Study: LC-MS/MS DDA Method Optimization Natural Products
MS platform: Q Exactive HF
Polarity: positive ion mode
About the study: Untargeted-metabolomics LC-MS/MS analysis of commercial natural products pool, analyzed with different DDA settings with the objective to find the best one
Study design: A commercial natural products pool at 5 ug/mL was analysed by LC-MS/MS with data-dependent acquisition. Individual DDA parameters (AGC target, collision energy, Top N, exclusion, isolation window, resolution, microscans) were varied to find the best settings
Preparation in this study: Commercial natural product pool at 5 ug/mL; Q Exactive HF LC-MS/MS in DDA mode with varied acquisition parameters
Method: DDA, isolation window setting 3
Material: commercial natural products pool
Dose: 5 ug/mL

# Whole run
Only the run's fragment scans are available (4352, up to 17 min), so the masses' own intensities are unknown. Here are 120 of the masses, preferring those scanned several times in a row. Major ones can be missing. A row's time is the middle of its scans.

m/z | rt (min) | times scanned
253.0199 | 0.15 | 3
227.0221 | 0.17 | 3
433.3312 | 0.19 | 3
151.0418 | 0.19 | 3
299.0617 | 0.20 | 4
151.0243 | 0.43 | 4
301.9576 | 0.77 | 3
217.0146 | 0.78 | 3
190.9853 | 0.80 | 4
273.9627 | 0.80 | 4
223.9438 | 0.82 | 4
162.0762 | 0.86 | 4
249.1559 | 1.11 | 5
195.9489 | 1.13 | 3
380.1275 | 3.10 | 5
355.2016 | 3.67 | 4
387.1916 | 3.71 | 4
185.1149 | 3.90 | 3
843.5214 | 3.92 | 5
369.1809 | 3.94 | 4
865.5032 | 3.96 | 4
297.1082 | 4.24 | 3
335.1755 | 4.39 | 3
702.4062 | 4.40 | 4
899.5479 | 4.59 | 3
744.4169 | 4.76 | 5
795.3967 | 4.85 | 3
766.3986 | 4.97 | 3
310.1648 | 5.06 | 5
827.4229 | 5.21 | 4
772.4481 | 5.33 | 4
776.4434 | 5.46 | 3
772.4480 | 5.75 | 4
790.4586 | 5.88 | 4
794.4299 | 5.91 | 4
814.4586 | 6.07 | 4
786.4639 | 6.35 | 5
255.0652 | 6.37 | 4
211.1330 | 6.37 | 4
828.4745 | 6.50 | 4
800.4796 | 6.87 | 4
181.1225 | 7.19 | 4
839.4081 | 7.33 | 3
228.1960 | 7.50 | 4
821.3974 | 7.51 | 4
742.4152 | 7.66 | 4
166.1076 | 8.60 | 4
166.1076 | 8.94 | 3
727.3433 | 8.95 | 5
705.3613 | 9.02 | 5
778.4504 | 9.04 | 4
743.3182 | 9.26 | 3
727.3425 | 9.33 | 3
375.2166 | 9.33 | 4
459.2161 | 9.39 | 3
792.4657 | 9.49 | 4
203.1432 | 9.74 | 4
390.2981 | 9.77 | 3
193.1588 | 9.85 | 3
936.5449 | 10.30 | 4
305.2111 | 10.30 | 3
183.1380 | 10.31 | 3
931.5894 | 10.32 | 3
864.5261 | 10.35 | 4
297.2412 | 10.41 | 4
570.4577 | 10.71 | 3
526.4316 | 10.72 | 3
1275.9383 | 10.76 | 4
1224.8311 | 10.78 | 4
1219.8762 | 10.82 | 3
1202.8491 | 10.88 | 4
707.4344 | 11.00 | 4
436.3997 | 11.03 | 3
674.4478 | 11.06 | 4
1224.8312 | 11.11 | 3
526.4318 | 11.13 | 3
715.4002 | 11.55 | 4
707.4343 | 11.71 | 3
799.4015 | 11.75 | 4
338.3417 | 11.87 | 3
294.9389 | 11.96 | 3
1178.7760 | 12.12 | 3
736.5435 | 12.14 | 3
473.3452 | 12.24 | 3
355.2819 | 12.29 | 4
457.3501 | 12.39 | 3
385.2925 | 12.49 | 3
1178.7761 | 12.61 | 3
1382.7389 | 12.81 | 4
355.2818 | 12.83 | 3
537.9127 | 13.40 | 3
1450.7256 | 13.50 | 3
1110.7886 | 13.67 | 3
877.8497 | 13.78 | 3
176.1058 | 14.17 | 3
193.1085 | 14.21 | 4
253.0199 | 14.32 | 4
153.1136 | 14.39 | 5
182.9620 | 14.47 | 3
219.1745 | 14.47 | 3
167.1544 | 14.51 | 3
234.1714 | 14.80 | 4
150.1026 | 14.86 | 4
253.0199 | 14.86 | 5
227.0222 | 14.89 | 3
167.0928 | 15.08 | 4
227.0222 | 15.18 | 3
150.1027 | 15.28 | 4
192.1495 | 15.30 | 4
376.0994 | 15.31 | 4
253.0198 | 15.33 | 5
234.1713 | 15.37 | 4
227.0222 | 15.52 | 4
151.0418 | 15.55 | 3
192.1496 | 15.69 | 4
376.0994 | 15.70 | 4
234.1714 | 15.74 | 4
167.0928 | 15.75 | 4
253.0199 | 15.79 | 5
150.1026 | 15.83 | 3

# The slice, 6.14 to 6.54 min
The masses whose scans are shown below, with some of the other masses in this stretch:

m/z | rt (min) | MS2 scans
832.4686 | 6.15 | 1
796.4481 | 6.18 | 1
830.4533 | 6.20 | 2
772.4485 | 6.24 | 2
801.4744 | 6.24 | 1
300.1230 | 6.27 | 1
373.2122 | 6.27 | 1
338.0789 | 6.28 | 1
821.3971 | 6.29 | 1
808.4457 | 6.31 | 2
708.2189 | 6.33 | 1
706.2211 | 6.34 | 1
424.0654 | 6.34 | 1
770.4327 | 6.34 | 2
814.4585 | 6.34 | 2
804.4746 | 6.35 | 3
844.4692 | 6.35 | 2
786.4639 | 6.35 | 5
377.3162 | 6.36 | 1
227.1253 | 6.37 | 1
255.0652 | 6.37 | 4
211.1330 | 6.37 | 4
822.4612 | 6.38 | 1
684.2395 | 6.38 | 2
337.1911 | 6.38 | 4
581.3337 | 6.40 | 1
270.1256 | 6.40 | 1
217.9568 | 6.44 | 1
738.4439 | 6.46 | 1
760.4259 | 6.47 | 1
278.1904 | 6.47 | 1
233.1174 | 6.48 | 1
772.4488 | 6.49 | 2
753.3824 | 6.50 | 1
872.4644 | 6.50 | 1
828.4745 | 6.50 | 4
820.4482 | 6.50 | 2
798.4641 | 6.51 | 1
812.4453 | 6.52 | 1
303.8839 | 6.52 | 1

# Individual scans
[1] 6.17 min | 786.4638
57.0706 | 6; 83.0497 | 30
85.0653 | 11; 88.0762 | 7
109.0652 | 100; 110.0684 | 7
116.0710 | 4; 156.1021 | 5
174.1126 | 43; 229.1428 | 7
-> C40H67NO14, seen as [M+H]+. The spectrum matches Turimycin H-5, COC1C(O)CC(=O)OC(C)CC=CC=CC(O)C(C)CC(CC=O)C1OC1OC(C)C(OC2CC(C)(O)C(OC(=O)CC(C)C)C(C)O2)C(N(C)C)C1O (MSI level 2).
Fragment ions:
  m/z 174.1126 C8H16NO3+
  m/z 156.1021 C8H14NO2+
  m/z 116.0710 C5H10NO2+
  m/z 109.0652 C7H9O+
  m/z 88.0762 C4H10NO+
  m/z 85.0653 C5H9O+ (piece *C(=O)CC(C)C)
  m/z 83.0497 C5H7O+
  m/z 57.0706 C4H9+ (piece *CC(C)C)

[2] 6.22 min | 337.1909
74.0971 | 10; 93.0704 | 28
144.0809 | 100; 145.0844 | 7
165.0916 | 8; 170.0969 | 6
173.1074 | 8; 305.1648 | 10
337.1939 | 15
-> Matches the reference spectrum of Catharanthine. Formula C21H24N2O2, ion [M+H]+, structure CCC1=CC2CN3CCc4c([nH]c5ccccc45)C(C(=O)OC)(C2)C13.
Fragment ions:
  m/z 337.1939 precursor
  m/z 173.1074 C11H13N2+
  m/z 165.0916 C10H13O2+
  m/z 144.0809 C10H10N+
  m/z 93.0704 C7H9+

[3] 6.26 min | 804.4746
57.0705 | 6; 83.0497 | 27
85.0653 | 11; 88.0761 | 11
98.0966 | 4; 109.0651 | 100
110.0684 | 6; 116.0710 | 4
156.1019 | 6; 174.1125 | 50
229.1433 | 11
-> Composition C40H70NO15+; not identified further. (p = 0.99).
Fragment ions:
  m/z 229.1433 C12H21O4+
  m/z 174.1125 C8H16NO3+
  m/z 156.1019 C8H14NO2+
  m/z 116.0710 C5H10NO2+
  m/z 109.0651 C7H9O+
  m/z 98.0966 C6H12N+
  m/z 88.0761 C4H10NO+
  m/z 85.0653 C5H9O+
  m/z 83.0497 C5H7O+
  m/z 57.0705 C4H9+

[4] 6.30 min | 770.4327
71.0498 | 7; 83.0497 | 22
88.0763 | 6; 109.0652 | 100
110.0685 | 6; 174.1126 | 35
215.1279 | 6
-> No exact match. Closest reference: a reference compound, COC1C(O)CC(=O)OC(C)C=CC=CCC(=O)C(C)CC(CC=O)C1OC1OC(C)C(OC2CC(C)(O)C(OC(=O)CC(C)C)C(C)O2)C(N(C)C)C1O ([M+H]+ 784.4478), shifted by -14.0157 (-CH2). 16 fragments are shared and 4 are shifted. Ion C39H64NO14+, neutral C39H63NO14. Probably one CH2 fewer (demethylated form or lower homolog); the site is not known.
Fragment ions:
  m/z 215.1279 C11H19O4+
  m/z 174.1126 C8H16NO3+
  m/z 109.0652 C7H9O+
  m/z 88.0763 C4H10NO+
  m/z 83.0497 C5H7O+
  m/z 71.0498 C4H7O+

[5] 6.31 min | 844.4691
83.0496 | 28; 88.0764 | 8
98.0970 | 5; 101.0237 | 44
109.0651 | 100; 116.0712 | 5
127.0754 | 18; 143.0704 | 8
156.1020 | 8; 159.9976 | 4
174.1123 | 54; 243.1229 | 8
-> Level 3: related to the [M+H]+ ion of josamycin, COC1C(OC(C)=O)CC(=O)OC(C)CC=CC=CC(O)C(C)CC(CC=O)C1OC1OC(C)C(OC2CC(C)(O)C(OC(=O)CC(C)C)C(C)O2)C(N(C)C)C1O, with +O (+15.9949 Da). (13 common, 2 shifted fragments) Ion C42H70NO16+, neutral C42H69NO16. The scaffold is a hypothesis.
Fragment ions:
  m/z 174.1123 C8H16NO3+
  m/z 156.1020 C8H14NO2+
  m/z 143.0704 C7H11O3+
  m/z 127.0754 C7H11O2+
  m/z 116.0712 C5H10NO2+
  m/z 109.0651 C7H9O+
  m/z 101.0237 C4H5O3+
  m/z 98.0970 C6H12N+
  m/z 88.0764 C4H10NO+
  m/z 83.0496 C5H7O+

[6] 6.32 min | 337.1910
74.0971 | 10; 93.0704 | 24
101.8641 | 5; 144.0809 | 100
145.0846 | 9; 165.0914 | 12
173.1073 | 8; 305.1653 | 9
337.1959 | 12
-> Catharanthine, C21H24N2O2, [M+H]+, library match (level 2). SMILES CCC1=CC2CN3CCc4c([nH]c5ccccc45)C(C(=O)OC)(C2)C13.
Fragment ions:
  m/z 173.1073 C11H13N2+
  m/z 165.0914 C10H13O2+
  m/z 144.0809 C10H10N+
  m/z 93.0704 C7H9+

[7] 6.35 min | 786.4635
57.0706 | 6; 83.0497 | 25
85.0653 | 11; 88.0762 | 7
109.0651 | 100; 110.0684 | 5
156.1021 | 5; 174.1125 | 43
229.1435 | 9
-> [M+H]+, C40H67NO14, COC1C(O)CC(=O)OC(C)CC=CC=CC(O)C(C)CC(CC=O)C1OC1OC(C)C(OC2CC(C)(O)C(OC(=O)CC(C)C)C(C)O2)C(N(C)C)C1O, Turimycin H-5 [level 2].
Fragment ions:
  m/z 229.1435 C12H21O4+ (piece *C1CC(C)(O)C(OC(=O)CC(C)C)C(C)O1)
  m/z 174.1125 C8H16NO3+
  m/z 156.1021 C8H14NO2+
  m/z 109.0651 C7H9O+
  m/z 88.0762 C4H10NO+
  m/z 85.0653 C5H9O+ (piece *C(=O)CC(C)C)
  m/z 83.0497 C5H7O+
  m/z 57.0706 C4H9+ (piece *CC(C)C)

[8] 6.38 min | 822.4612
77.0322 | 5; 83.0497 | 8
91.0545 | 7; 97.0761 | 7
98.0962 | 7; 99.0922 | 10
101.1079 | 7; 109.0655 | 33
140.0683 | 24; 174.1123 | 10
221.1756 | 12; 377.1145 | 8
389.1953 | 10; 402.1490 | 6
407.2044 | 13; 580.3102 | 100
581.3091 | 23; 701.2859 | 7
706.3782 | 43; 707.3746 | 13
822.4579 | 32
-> Ion C41H69NNaO14+, likely [M+Na]+ of C41H69NO14; structure open. (p = 0.75).
Fragment ions:
  m/z 822.4579 precursor
  m/z 706.3782 C35H57NNaO12+
  m/z 580.3102 C28H47NNaO10+
  m/z 407.2044 C20H32NaO7+
  m/z 402.1490 C28H20NO2+
  m/z 389.1953 C20H30NaO6+
  m/z 221.1756 C11H25O4+
  m/z 174.1123 C8H16NO3+
  m/z 140.0683 C5H11NNaO2+
  m/z 109.0655 C7H9O+
  m/z 98.0962 C6H12N+
  m/z 91.0545 C7H7+
  m/z 83.0497 C5H7O+
Chance of each structure for C41H69NO14 [M+Na]+:
  Leucomycin A13, CCCCCC(=O)OC1C(C)OC(OC2C(C)OC(OC3C(CC=O)CC(C)C(O)C=CC=CCC(C)OC(=O)CC(O)C3OC)C(O)C2N(C)C)CC1(C)O: 35%
  CCCCC(=O)OC1C(C)OC(OC2C(C)OC(OC3C(CC=O)CC(C)C(O)C=CC=CCC(C)OC(=O)CC(O)C3OC)C(O)C2N(C)C)CC1(C)OC: 6%
  COC1C(O)CC(=O)OC(C)CC=CC=CC(O)C(C)CC(CC=O)C1OC1OC(C)C(OC2CC(C)(OC)C(OC(=O)CC(C)C)C(C)O2)C(N(C)C)C1O: 4%
  CCCCCC(=O)OC1(C)CC(OC2C(C)OC(OC3C(CC=O)CC(C)C(O)C=CC=CCC(C)OC(=O)CC(O)C3OC)C(O)C2N(C)C)OC(C)C1O: 4%
  COC1C(O)CC(=O)OC(C)CC=CC=CC(O)C(C)CC(CC=O)C1OC1OC(C)C(OC2CC(C)(O)C(OC(=O)CCC(C)C)C(C)O2)C(N(C)C)C1O: 4%
  something else: 47%

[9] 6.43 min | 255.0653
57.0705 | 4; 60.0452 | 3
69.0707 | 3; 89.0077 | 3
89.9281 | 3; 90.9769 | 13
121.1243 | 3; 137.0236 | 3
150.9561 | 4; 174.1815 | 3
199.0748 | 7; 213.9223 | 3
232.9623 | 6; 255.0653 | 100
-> Composition C15H11O4+; not identified further. This scan alone may not settle the call.

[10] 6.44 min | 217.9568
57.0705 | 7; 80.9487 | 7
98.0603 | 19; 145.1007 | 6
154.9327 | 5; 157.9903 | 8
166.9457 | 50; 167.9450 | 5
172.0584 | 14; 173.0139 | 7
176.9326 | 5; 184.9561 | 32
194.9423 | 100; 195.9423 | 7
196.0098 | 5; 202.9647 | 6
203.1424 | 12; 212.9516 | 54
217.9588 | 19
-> Reads as inorganic or metal-containing ion. (p = 0.80)

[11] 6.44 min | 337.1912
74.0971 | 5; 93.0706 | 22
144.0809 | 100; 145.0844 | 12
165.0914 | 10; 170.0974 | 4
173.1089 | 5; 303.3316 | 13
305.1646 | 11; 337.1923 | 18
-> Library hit: Catharanthine; C21H24N2O2; [M+H]+; CCC1=CC2CN3CCc4c([nH]c5ccccc45)C(C(=O)OC)(C2)C13.
Fragment ions:
  m/z 337.1923 precursor
  m/z 165.0914 C10H13O2+
  m/z 144.0809 C10H10N+
  m/z 93.0706 C7H9+

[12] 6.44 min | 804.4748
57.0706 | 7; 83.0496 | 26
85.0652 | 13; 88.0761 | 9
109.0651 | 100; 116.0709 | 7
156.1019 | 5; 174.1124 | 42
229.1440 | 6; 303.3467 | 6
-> Composition C40H70NO15+; not identified further. (p = 0.99).
Fragment ions:
  m/z 229.1440 C12H21O4+
  m/z 174.1124 C8H16NO3+
  m/z 156.1019 C8H14NO2+
  m/z 116.0709 C5H10NO2+
  m/z 109.0651 C7H9O+
  m/z 88.0761 C4H10NO+
  m/z 85.0652 C5H9O+
  m/z 83.0496 C5H7O+
  m/z 57.0706 C4H9+

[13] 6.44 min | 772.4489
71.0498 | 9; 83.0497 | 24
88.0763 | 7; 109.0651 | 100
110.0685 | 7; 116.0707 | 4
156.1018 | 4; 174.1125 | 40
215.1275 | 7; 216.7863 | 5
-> Level 3: related to the [M+H]+ ion of Turimycin H-5, COC1C(O)CC(=O)OC(C)CC=CC=CC(O)C(C)CC(CC=O)C1OC1OC(C)C(OC2CC(C)(O)C(OC(=O)CC(C)C)C(C)O2)C(N(C)C)C1O, with -CH2 (-14.0157 Da). (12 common, 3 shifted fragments) So [M+H]+ of C39H65NO14. Likely change: one CH2 fewer (demethylated form or lower homolog). The formula is firmer than the structure.
Fragment ions:
  m/z 215.1275 C11H19O4+
  m/z 174.1125 C8H16NO3+
  m/z 156.1018 C8H14NO2+
  m/z 116.0707 C5H10NO2+
  m/z 109.0651 C7H9O+
  m/z 88.0763 C4H10NO+
  m/z 83.0497 C5H7O+
  m/z 71.0498 C4H7O+

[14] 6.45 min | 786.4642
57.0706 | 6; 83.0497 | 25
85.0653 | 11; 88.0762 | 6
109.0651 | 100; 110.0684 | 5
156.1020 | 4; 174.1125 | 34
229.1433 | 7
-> Putatively Turimycin H-5 (C40H67NO14, [M+H]+): COC1C(O)CC(=O)OC(C)CC=CC=CC(O)C(C)CC(CC=O)C1OC1OC(C)C(OC2CC(C)(O)C(OC(=O)CC(C)C)C(C)O2)C(N(C)C)C1O.
Fragment ions:
  m/z 229.1433 C12H21O4+ (piece *C1CC(C)(O)C(OC(=O)CC(C)C)C(C)O1)
  m/z 174.1125 C8H16NO3+
  m/z 156.1020 C8H14NO2+
  m/z 109.0651 C7H9O+
  m/z 88.0762 C4H10NO+
  m/z 85.0653 C5H9O+ (piece *C(=O)CC(C)C)
  m/z 83.0497 C5H7O+
  m/z 57.0706 C4H9+ (piece *CC(C)C)

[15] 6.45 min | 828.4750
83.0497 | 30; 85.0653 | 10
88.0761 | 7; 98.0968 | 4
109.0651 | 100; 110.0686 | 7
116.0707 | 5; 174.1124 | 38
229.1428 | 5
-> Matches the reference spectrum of josamycin. Formula C42H69NO15, ion [M+H]+, structure COC1C(OC(C)=O)CC(=O)OC(C)CC=CC=CC(O)C(C)CC(CC=O)C1OC1OC(C)C(OC2CC(C)(O)C(OC(=O)CC(C)C)C(C)O2)C(N(C)C)C1O.
Fragment ions:
  m/z 174.1124 C8H16NO3+
  m/z 116.0707 C5H10NO2+
  m/z 109.0651 C7H9O+
  m/z 98.0968 C6H12N+
  m/z 88.0761 C4H10NO+
  m/z 85.0653 C5H9O+ (piece *C(=O)CC(C)C)
  m/z 83.0497 C5H7O+

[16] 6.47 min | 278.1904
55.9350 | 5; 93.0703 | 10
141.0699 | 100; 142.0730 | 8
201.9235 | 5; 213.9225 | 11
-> Tentative composition C20H24N+. Another ion of the same compound would help confirm this. (p = 0.51).
Fragment ions:
  m/z 141.0699 C11H9+
  m/z 93.0703 C7H9+

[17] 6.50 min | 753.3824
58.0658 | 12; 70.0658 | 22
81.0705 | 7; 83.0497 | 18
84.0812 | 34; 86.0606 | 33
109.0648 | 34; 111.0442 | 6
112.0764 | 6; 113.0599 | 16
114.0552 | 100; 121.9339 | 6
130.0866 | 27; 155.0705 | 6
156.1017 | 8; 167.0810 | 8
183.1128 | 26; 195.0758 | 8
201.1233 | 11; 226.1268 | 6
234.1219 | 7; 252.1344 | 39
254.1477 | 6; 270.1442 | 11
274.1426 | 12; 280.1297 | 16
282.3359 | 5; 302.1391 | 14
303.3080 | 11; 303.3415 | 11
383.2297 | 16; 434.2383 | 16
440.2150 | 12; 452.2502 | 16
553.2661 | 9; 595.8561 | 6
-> Low-mass fragments fit 156.1017 C8H14NO2+, 155.0705 C8H11O3+, 130.0866 C6H12NO2+, 114.0552 C5H8NO2+, 113.0599 C6H9O2+, 111.0442 C6H7O2+, 109.0648 C7H9O+, 86.0606 C4H8NO+, 84.0812 C5H10N+, 83.0497 C5H7O+. Possible markers: 84.0812 (lysine or pipecolate immonium).

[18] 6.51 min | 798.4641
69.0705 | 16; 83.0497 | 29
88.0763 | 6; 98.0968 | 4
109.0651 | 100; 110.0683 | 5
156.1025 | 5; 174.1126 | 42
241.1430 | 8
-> [M+H]+ of C41H67NO14; a weak lead is CCC(=O)OC1CC(=O)OC(C)CC=CC=CC(O)C(C)CC(CC=O)C(OC2OC(C)C(OC3CC(C)(O)C(OC(=O)CC)C(C)O3)C(N(C)C)C2O)C1C or something close to it. (p = 0.52).
Fragment ions:
  m/z 241.1430 C13H21O4+
  m/z 174.1126 C8H16NO3+
  m/z 156.1025 C8H14NO2+
  m/z 109.0651 C7H9O+
  m/z 98.0968 C6H12N+
  m/z 88.0763 C4H10NO+
  m/z 83.0497 C5H7O+
  m/z 69.0705 C5H9+

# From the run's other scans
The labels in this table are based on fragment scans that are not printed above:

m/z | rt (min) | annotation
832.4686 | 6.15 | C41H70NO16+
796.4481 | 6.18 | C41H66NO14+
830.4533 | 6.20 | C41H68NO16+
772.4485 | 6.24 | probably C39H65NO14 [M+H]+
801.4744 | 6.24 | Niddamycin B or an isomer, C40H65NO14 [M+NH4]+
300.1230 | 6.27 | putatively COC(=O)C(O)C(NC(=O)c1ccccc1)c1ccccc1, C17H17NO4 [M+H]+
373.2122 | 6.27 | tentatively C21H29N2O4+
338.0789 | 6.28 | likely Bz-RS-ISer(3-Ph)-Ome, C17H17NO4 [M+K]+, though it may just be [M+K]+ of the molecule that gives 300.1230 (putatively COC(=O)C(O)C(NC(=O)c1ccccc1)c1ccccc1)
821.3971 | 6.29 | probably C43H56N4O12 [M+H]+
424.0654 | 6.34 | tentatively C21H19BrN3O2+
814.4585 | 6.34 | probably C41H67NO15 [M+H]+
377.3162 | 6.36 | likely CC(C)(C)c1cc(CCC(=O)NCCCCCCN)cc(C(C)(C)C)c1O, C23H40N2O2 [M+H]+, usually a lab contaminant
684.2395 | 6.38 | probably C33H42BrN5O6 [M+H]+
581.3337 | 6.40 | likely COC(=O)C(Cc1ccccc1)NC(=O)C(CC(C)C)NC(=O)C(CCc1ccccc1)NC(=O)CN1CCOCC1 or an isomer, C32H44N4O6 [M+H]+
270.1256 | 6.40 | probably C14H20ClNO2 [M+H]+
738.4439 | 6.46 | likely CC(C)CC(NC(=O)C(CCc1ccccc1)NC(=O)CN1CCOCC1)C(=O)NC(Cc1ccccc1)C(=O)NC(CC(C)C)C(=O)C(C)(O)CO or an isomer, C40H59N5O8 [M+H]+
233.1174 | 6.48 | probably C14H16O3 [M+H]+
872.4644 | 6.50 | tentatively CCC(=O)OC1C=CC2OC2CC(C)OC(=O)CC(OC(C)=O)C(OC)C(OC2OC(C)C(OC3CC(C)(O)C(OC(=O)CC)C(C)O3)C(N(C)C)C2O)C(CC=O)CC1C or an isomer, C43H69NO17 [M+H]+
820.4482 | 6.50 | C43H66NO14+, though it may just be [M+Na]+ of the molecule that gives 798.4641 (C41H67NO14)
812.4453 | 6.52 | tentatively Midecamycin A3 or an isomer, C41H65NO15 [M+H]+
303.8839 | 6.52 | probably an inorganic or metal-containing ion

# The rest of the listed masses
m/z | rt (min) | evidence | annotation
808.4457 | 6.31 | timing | probably [M+Na]+ of the molecule that gives 786.4639 (putatively Turimycin H-5)
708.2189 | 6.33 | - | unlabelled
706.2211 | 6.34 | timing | probably [M+Na]+ of the molecule that gives 684.2395 (C33H42BrN5O6)
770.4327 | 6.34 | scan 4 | probably C39H63NO14 [M+H]+
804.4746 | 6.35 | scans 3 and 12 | C40H70NO15+
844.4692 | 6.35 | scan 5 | probably C42H69NO16 [M+H]+
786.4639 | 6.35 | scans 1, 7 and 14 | putatively Turimycin H-5, C40H67NO14 [M+H]+
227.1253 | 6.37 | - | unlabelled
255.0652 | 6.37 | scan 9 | probably C15H11O4+
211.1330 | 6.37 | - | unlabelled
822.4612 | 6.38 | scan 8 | probably C41H69NO14 [M+Na]+
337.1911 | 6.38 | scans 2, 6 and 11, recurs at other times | putatively Catharanthine, C21H24N2O2 [M+H]+ (perhaps background, or a peak's tail)
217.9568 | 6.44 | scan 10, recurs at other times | probably an inorganic or metal-containing ion (perhaps background, or a peak's tail)
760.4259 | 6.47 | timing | probably [M+Na]+ of the molecule that gives 738.4439 (C40H59N5O8)
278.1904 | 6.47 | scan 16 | tentatively C20H24N+
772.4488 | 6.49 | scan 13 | probably C39H65NO14 [M+H]+
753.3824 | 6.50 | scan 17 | unlabelled
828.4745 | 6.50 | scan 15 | putatively josamycin, C42H69NO15 [M+H]+
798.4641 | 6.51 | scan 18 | tentatively CCC(=O)OC1CC(=O)OC(C)CC=CC=CC(O)C(C)CC(CC=O)C(OC2OC(C)C(OC3CC(C)(O)C(OC(=O)CC)C(C)O3)C(N(C)C)C2O)C1C or an isomer, C41H67NO14 [M+H]+

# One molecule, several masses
- At 6.35 min, 2 masses probably come from one molecule, putatively Turimycin H-5 (C40H67NO14): 786.4639 [M+H]+ and 808.4457 [M+Na]+.
- At 6.38 min, 2 masses probably come from one molecule, C33H42BrN5O6: 684.2395 [M+H]+ and 706.2211 [M+Na]+.
- At 6.46 min, 2 masses probably come from one molecule, likely CC(C)CC(NC(=O)C(CCc1ccccc1)NC(=O)CN1CCOCC1)C(=O)NC(Cc1ccccc1)C(=O)NC(CC(C)C)C(=O)C(C)(O)CO or an isomer (C40H59N5O8): 738.4439 [M+H]+ and 760.4259 [M+Na]+.